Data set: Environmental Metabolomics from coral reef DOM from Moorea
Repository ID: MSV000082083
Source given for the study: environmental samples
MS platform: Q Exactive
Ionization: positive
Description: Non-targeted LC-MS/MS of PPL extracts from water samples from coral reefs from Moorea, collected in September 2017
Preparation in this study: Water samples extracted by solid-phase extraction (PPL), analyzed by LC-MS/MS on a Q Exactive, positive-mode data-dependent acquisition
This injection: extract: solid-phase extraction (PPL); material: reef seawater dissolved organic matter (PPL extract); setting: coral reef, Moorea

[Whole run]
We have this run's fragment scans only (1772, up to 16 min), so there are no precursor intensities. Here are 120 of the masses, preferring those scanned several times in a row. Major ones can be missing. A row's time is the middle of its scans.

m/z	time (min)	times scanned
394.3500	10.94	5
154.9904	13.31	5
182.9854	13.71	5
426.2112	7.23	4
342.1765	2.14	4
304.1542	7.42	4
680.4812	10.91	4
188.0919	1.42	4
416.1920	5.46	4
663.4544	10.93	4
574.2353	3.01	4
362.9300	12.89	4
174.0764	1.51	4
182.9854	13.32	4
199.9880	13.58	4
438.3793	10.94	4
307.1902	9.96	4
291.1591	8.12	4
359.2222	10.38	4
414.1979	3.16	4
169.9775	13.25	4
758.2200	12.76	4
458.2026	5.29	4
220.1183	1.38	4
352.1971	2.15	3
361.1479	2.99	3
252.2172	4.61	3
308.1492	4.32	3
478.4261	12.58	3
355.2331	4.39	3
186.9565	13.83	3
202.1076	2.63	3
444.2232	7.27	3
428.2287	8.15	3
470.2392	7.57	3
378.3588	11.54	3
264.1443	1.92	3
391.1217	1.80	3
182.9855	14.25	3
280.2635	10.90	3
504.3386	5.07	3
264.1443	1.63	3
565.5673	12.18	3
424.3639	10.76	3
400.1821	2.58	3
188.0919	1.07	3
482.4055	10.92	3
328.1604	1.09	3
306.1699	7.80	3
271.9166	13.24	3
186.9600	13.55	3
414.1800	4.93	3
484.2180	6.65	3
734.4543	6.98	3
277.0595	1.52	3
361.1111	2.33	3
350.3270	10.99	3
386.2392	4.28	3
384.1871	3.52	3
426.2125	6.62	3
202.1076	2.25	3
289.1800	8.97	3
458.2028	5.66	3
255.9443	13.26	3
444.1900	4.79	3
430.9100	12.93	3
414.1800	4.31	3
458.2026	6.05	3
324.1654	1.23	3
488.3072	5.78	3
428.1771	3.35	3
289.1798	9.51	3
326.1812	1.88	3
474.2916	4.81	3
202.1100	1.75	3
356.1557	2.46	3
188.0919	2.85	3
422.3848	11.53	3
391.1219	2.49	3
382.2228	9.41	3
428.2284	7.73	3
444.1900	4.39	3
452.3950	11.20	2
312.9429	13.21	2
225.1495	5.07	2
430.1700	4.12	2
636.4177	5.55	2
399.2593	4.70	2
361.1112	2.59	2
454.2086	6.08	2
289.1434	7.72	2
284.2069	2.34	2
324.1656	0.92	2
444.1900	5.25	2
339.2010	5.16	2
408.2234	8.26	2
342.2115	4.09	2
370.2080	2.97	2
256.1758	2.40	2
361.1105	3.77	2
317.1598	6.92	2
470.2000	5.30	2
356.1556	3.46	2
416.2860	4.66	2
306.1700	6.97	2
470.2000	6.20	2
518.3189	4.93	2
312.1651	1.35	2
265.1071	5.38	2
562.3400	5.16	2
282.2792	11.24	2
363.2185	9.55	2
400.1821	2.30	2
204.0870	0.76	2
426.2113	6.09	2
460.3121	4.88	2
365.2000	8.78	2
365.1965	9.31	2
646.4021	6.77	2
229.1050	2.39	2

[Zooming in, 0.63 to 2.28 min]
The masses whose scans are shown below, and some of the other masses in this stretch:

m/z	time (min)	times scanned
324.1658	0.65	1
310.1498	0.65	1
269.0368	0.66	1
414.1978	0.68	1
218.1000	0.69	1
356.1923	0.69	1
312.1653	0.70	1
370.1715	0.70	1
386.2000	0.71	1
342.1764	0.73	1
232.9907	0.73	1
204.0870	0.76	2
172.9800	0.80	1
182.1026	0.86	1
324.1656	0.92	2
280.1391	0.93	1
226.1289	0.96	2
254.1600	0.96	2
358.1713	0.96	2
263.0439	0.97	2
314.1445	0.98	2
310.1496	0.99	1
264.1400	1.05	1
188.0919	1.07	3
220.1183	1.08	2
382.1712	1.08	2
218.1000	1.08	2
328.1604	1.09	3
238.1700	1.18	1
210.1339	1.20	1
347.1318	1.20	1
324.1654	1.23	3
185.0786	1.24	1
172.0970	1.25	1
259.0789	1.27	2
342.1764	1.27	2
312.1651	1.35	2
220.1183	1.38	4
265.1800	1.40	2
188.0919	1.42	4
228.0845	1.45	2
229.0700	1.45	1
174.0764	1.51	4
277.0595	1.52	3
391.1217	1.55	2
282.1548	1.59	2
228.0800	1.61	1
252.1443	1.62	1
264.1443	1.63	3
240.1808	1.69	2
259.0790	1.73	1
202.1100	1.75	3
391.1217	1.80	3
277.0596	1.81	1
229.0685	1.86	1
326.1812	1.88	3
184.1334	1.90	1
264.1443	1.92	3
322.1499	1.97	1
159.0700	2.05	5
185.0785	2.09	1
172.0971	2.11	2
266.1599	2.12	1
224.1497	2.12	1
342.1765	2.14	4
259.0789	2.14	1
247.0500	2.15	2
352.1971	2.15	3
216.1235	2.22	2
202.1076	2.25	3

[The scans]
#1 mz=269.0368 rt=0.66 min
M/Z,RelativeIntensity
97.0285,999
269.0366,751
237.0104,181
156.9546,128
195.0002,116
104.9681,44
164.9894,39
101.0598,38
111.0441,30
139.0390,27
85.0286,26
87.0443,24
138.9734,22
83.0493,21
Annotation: Formula candidates: C16H10ClO2+, score 0.55; C15H10O3P+, score 0.10. Mass differences fit CH4O to 237.0104.

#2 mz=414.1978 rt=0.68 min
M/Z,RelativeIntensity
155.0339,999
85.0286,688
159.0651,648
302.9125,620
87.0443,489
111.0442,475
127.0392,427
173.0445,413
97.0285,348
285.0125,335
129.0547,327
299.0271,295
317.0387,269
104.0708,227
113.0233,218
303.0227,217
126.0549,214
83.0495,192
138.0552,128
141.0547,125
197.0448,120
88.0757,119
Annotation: Tentative composition C16H32NO11+. Confidence 0.54.
Assigned peaks: 83.0495: C5H7O+; 85.0286: C4H5O2+; 87.0443: C4H7O2+; 97.0285: C5H5O2+; 111.0442: C6H7O2+; 113.0233: C5H5O3+; 127.0392: C6H7O3+; 129.0547: C6H9O3+; 141.0547: C7H9O3+; 155.0339: C7H7O4+; 159.0651: C7H11O4+; 173.0445: C7H9O5+; 197.0448: C9H9O5+

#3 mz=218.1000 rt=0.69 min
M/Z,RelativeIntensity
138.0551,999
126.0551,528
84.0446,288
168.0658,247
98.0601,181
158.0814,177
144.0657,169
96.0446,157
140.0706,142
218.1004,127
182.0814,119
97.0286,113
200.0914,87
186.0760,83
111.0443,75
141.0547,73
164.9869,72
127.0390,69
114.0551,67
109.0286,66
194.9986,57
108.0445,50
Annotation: Likely formula C9H15NO5 ([M+H]+, ion C9H16NO5+). Confidence 0.77.
Assigned peaks: 84.0446: C4H6NO+; 96.0446: C5H6NO+; 97.0286: C5H5O2+; 98.0601: C5H8NO+; 108.0445: C6H6NO+; 109.0286: C6H5O2+; 111.0443: C6H7O2+; 114.0551: C5H8NO2+; 126.0551: C6H8NO2+; 127.0390: C6H7O3+; 138.0551: C7H8NO2+; 140.0706: C7H10NO2+; 141.0547: C7H9O3+; 144.0657: C6H10NO3+; 158.0814: C7H12NO3+; 168.0658: C8H10NO3+; 182.0814: C9H12NO3+; 186.0760: C8H12NO4+; 200.0914: C9H14NO4+; 218.1004: C9H16NO5+ (precursor)

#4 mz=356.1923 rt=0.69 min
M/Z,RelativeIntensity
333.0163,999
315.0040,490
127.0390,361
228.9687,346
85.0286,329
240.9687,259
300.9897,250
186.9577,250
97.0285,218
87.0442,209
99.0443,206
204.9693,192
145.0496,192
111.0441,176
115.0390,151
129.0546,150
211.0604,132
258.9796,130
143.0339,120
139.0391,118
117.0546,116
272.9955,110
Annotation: Tentative composition C14H30NO9+. This ion alone may not settle the call. Some main peaks are unassigned, so the spectrum may be mixed.

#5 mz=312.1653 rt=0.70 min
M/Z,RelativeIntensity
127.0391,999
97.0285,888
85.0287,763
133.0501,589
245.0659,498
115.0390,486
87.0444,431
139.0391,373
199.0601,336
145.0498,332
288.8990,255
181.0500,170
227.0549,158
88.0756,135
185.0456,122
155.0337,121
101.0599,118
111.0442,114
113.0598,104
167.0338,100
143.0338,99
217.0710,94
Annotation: Tentative composition C12H26NO8+. This ion alone may not settle the call. Confidence 0.63.
Assigned peaks: 85.0287: C4H5O2+; 87.0444: C4H7O2+; 88.0756: C4H10NO+; 97.0285: C5H5O2+; 101.0599: C5H9O2+; 111.0442: C6H7O2+; 113.0598: C6H9O2+; 115.0390: C5H7O3+; 127.0391: C6H7O3+; 133.0501: C5H9O4+; 139.0391: C7H7O3+; 143.0338: C6H7O4+; 145.0498: C6H9O4+; 155.0337: C7H7O4+; 167.0338: C8H7O4+; 181.0500: C9H9O4+; 199.0601: C9H11O5+; 217.0710: C9H13O6+

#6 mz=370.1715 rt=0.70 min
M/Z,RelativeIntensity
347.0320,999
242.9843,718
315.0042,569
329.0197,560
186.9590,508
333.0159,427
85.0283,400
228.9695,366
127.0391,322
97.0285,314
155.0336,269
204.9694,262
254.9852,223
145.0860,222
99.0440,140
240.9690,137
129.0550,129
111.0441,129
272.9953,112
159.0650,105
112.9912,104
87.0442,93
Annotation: Low-mass fragments fit 145.0860 C7H13O3+, 129.0550 C6H9O3+, 127.0391 C6H7O3+, 111.0441 C6H7O2+, 99.0440 C5H7O2+, 97.0285 C5H5O2+, 87.0442 C4H7O2+, 85.0283 C4H5O2+.

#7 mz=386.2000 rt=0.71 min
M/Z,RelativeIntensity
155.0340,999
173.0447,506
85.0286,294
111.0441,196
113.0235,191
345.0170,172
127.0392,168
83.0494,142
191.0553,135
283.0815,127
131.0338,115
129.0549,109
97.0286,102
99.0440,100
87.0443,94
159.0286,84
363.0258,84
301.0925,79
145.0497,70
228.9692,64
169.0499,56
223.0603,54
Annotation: Formula candidates: C19H32NO5S+, score 0.46. Low-mass fragments fit 173.0447 C7H9O5+, 169.0499 C8H9O4+, 155.0340 C7H7O4+, 145.0497 C6H9O4+, 129.0549 C6H9O3+, 127.0392 C6H7O3+, 113.0235 C5H5O3+, 111.0441 C6H7O2+, 99.0440 C5H7O2+, 97.0286 C5H5O2+, 87.0443 C4H7O2+, 85.0286 C4H5O2+, 83.0494 C5H7O+.

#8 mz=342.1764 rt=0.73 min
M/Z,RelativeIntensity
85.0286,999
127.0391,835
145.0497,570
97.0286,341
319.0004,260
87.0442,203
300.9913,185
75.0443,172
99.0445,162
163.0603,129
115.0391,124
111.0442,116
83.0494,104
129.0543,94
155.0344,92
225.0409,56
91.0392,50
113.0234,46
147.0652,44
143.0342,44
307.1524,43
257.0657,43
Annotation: Likely formula C13H24O9 ([M+NH4]+, ion C13H28NO9+). Confidence 0.90.
Assigned peaks: 75.0443: C3H7O2+; 83.0494: C5H7O+; 85.0286: C4H5O2+; 87.0442: C4H7O2+; 91.0392: C3H7O3+; 97.0286: C5H5O2+; 99.0445: C5H7O2+; 111.0442: C6H7O2+; 113.0234: C5H5O3+; 115.0391: C5H7O3+; 127.0391: C6H7O3+; 129.0543: C6H9O3+; 143.0342: C6H7O4+; 145.0497: C6H9O4+; 147.0652: C6H11O4+; 155.0344: C7H7O4+; 163.0603: C6H11O5+

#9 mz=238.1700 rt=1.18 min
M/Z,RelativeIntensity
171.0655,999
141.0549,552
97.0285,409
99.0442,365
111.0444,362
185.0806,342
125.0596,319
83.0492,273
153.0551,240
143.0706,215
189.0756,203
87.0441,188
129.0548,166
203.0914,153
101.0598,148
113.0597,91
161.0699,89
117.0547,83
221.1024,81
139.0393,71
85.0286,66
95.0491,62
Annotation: Not annotated.

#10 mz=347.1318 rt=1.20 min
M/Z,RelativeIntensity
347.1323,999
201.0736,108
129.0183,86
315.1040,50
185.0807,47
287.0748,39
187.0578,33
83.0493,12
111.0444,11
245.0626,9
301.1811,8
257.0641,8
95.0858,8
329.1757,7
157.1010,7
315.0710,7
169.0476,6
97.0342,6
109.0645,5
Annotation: Likely formula C13H24O9 ([M+Na]+, ion C13H24NaO9+). Confidence 0.71.
Assigned peaks: 83.0493: C5H7O+; 95.0858: C7H11+; 109.0645: C7H9O+; 111.0444: C6H7O2+; 129.0183: C5H5O4+; 157.1010: C12H13+; 169.0476: C6H10NaO4+; 185.0807: C9H13O4+; 187.0578: C6H12NaO5+; 201.0736: C7H14NaO5+; 245.0626: C8H14NaO7+; 257.0641: C9H14NaO7+; 287.0748: C10H16NaO8+; 347.1323: C13H24NaO9+ (precursor)

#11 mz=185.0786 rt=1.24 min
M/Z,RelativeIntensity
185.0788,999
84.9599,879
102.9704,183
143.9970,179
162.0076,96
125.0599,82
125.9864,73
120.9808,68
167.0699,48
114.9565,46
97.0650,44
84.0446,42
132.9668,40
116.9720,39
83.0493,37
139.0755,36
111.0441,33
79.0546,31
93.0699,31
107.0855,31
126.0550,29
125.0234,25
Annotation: Tentative composition C7H14NaO4+. The call may need more than this one scan. Some main peaks are unassigned, so the spectrum may be mixed.

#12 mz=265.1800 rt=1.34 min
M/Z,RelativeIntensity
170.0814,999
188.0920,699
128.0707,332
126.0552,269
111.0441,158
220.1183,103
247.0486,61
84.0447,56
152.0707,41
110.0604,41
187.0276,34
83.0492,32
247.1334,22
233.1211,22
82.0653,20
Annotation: Tentative composition C16H25O3+. The call may need more than this one scan. Some main peaks are unassigned, so the spectrum may be mixed.

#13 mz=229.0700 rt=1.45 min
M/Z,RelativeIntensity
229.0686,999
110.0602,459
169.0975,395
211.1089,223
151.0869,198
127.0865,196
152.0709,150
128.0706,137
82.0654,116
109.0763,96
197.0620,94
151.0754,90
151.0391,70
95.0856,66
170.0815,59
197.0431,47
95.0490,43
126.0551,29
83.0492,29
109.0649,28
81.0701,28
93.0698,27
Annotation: Mass differences fit CH4O to 197.0431. Low-mass fragments fit 152.0709 C8H10NO2+, 126.0551 C6H8NO2+, 110.0602 C6H8NO+, 109.0763 C6H9N2+, 109.0649 C7H9O+, 95.0856 C7H11+, 95.0490 C6H7O+, 93.0698 C7H9+, 83.0492 C5H7O+, 82.0654 C5H8N+, 81.0701 C6H9+.

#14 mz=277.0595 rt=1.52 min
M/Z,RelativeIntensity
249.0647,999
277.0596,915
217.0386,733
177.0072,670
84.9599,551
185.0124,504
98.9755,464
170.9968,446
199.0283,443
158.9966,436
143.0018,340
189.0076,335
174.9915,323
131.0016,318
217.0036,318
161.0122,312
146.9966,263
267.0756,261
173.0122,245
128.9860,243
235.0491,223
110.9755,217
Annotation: Likely calcium adduct ion: CaC9H17O7+. Confidence 0.88.

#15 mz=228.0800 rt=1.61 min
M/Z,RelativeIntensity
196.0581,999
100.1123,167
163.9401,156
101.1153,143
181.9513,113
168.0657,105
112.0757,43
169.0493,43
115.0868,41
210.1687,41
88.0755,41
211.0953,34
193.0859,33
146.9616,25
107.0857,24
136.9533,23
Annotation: Low-mass fragments fit 100.1123 C6H14N+.

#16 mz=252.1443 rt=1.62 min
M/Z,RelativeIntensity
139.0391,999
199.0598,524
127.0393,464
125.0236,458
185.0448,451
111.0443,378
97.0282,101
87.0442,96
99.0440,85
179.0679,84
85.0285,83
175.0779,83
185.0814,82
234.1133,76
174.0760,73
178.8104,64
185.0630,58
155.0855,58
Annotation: Likely formula C10H18O6 ([M+NH4]+, ion C10H22NO6+). Confidence 0.71.
Assigned peaks: 85.0285: C4H5O2+; 87.0442: C4H7O2+; 97.0282: C5H5O2+; 99.0440: C5H7O2+; 111.0443: C6H7O2+; 125.0236: C6H5O3+; 127.0393: C6H7O3+; 139.0391: C7H7O3+; 174.0760: C7H12NO4+; 185.0814: C9H13O4+

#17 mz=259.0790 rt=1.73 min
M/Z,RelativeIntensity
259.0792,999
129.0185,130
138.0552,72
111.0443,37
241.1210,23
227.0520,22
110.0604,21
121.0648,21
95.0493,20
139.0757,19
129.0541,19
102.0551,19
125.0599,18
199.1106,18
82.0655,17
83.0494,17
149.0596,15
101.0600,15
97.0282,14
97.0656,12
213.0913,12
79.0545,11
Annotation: Tentative composition C9H16NaO7+. This ion alone may not settle the call. Confidence 0.88.
Assigned peaks: 79.0545: C6H7+; 83.0494: C5H7O+; 95.0493: C6H7O+; 97.0282: C5H5O2+; 97.0656: C6H9O+; 101.0600: C5H9O2+; 111.0443: C6H7O2+; 121.0648: C8H9O+; 125.0599: C7H9O2+; 129.0185: C5H5O4+; 129.0541: C6H9O3+; 139.0757: C8H11O2+; 227.0520: C8H12NaO6+; 259.0792: C9H16NaO7+ (precursor)

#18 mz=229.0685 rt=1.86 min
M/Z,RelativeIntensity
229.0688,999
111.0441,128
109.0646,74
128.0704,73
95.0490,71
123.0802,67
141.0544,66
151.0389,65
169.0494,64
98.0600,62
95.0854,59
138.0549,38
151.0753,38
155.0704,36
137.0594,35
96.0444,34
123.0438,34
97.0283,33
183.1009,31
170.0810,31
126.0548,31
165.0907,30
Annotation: Tentative composition C8H14NaO6+. This ion alone may not settle the call. Confidence 0.73.
Assigned peaks: 95.0490: C6H7O+; 97.0283: C5H5O2+; 109.0646: C7H9O+; 111.0441: C6H7O2+; 123.0438: C7H7O2+; 137.0594: C8H9O2+; 141.0544: C7H9O3+; 151.0389: C8H7O3+; 155.0704: C8H11O3+; 169.0494: C8H9O4+; 229.0688: C8H14NaO6+ (precursor)

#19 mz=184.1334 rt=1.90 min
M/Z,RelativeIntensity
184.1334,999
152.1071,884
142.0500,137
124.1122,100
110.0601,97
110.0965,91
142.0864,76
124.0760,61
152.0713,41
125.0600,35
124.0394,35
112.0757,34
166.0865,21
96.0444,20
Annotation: Likely formula C10H17NO2 ([M+H]+, ion C10H18NO2+). Confidence 0.87.
Assigned peaks: 110.0601: C6H8NO+; 110.0965: C7H12N+; 124.0760: C7H10NO+; 124.1122: C8H14N+; 125.0600: C7H9O2+; 142.0864: C7H12NO2+; 152.1071: C9H14NO+; 184.1334: C10H18NO2+ (precursor)

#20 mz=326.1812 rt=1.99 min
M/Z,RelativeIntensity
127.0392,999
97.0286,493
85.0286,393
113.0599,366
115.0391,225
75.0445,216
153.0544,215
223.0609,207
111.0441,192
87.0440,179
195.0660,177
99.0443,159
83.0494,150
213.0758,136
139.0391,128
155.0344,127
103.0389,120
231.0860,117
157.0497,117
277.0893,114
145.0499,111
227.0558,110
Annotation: Tentative composition C13H28NO8+. Confidence 0.67.
Assigned peaks: 75.0445: C3H7O2+; 83.0494: C5H7O+; 85.0286: C4H5O2+; 87.0440: C4H7O2+; 97.0286: C5H5O2+; 99.0443: C5H7O2+; 103.0389: C4H7O3+; 111.0441: C6H7O2+; 113.0599: C6H9O2+; 115.0391: C5H7O3+; 127.0392: C6H7O3+; 139.0391: C7H7O3+; 145.0499: C6H9O4+; 153.0544: C8H9O3+; 155.0344: C7H7O4+; 157.0497: C7H9O4+; 195.0660: C10H11O4+; 213.0758: C10H13O5+; 231.0860: C10H15O6+

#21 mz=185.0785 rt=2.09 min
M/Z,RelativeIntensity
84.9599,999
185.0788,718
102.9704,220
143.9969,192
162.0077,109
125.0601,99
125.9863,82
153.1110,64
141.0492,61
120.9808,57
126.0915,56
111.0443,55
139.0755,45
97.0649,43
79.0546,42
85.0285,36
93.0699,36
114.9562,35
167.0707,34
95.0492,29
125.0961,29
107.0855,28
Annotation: Tentative composition C7H14NaO4+. The call may need more than this one scan. Some main peaks are unassigned, so the spectrum may be mixed.

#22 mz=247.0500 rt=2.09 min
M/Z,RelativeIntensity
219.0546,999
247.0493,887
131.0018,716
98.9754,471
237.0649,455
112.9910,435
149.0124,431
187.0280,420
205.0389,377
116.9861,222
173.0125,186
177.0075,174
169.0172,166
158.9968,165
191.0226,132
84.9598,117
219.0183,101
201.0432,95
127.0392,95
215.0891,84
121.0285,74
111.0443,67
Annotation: Likely calcium adduct ion: CaC9H14NO3Na+. Confidence 0.69.

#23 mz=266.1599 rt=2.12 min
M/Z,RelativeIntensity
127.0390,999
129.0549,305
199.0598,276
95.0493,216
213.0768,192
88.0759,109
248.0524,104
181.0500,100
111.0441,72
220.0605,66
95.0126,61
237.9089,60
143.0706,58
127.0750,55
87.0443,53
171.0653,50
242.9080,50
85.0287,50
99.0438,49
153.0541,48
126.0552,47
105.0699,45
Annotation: Low-mass fragments fit 88.0759 C4H10NO+, 87.0443 C4H7O2+.

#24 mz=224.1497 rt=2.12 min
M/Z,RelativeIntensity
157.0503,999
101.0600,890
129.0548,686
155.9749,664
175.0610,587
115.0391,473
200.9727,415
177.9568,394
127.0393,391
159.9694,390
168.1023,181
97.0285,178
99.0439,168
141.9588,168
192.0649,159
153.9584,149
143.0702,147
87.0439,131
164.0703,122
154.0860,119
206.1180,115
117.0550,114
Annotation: Likely inorganic or metal-containing ion. This scan alone may not settle the call. Confidence 0.78.

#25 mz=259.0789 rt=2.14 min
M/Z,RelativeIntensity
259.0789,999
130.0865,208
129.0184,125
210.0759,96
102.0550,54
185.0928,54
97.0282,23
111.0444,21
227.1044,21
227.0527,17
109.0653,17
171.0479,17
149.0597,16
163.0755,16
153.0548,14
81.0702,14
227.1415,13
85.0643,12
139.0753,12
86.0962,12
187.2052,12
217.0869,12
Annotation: Tentative composition C9H16NaO7+. This ion alone may not settle the call.

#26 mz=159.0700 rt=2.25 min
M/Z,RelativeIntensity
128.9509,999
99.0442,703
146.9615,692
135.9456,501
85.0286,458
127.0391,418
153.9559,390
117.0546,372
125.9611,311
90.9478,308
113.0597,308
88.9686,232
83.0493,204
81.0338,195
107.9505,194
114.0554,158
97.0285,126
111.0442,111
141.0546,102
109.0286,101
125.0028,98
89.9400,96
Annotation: Likely inorganic or metal-containing ion. This scan alone may not settle the call. Confidence 0.78.

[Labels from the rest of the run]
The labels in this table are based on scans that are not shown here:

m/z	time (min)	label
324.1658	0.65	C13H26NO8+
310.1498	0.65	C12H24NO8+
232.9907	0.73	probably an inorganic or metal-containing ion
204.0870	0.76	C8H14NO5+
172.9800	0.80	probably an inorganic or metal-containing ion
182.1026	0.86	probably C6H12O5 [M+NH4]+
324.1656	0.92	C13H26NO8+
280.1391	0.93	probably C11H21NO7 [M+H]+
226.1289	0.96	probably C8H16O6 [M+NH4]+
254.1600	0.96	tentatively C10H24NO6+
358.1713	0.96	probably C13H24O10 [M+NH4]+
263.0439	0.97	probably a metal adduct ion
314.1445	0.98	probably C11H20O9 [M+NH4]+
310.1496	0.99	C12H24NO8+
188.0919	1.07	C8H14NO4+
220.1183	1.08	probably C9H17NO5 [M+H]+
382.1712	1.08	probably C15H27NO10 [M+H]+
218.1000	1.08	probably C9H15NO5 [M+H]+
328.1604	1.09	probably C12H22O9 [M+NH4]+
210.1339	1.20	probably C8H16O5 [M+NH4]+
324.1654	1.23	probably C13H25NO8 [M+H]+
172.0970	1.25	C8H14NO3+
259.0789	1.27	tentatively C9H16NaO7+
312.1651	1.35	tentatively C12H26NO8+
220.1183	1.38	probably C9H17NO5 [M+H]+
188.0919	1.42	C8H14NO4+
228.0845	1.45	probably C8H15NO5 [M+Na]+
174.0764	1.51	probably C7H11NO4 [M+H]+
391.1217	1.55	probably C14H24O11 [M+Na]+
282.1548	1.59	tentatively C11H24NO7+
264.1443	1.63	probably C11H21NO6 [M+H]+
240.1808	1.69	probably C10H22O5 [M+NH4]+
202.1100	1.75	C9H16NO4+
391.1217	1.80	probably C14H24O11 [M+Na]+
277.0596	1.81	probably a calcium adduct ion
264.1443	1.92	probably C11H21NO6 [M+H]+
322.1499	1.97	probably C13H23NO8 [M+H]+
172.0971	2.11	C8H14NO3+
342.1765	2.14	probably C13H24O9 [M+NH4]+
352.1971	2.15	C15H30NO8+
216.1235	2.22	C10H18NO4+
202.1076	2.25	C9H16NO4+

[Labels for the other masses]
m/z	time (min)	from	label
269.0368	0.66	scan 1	no label
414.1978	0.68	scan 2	tentatively C16H32NO11+
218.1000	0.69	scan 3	probably C9H15NO5 [M+H]+
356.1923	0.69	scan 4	tentatively C14H30NO9+ (the spectrum may be mixed)
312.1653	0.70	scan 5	tentatively C12H26NO8+
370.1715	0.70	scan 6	no label
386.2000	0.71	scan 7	no label
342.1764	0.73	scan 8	probably C13H24O9 [M+NH4]+
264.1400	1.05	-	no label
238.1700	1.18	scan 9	no label
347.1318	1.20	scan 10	probably C13H24O9 [M+Na]+
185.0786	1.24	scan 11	tentatively C7H14NaO4+ (the spectrum may be mixed)
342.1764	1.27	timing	probably [M+NH4]+ of the molecule that gives 347.1318 (C13H24O9)
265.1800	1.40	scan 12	tentatively C16H25O3+ (the spectrum may be mixed)
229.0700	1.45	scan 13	no label
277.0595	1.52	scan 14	probably a calcium adduct ion
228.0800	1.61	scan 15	no label
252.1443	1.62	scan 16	probably C10H18O6 [M+NH4]+
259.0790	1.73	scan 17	tentatively C9H16NaO7+
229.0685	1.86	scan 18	tentatively C8H14NaO6+
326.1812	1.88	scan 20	tentatively C13H28NO8+
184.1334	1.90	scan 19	probably C10H17NO2 [M+H]+
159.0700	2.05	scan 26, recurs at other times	probably an inorganic or metal-containing ion (perhaps background, or a peak's tail)
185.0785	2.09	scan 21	tentatively C7H14NaO4+ (the spectrum may be mixed)
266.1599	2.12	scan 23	no label
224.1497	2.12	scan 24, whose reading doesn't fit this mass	no label
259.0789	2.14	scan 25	tentatively C9H16NaO7+
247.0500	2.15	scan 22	probably a calcium adduct ion

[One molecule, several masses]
- At 1.20 min, 2 masses probably come from one molecule, C13H24O9: 347.1318 [M+Na]+ and 342.1764 [M+NH4]+.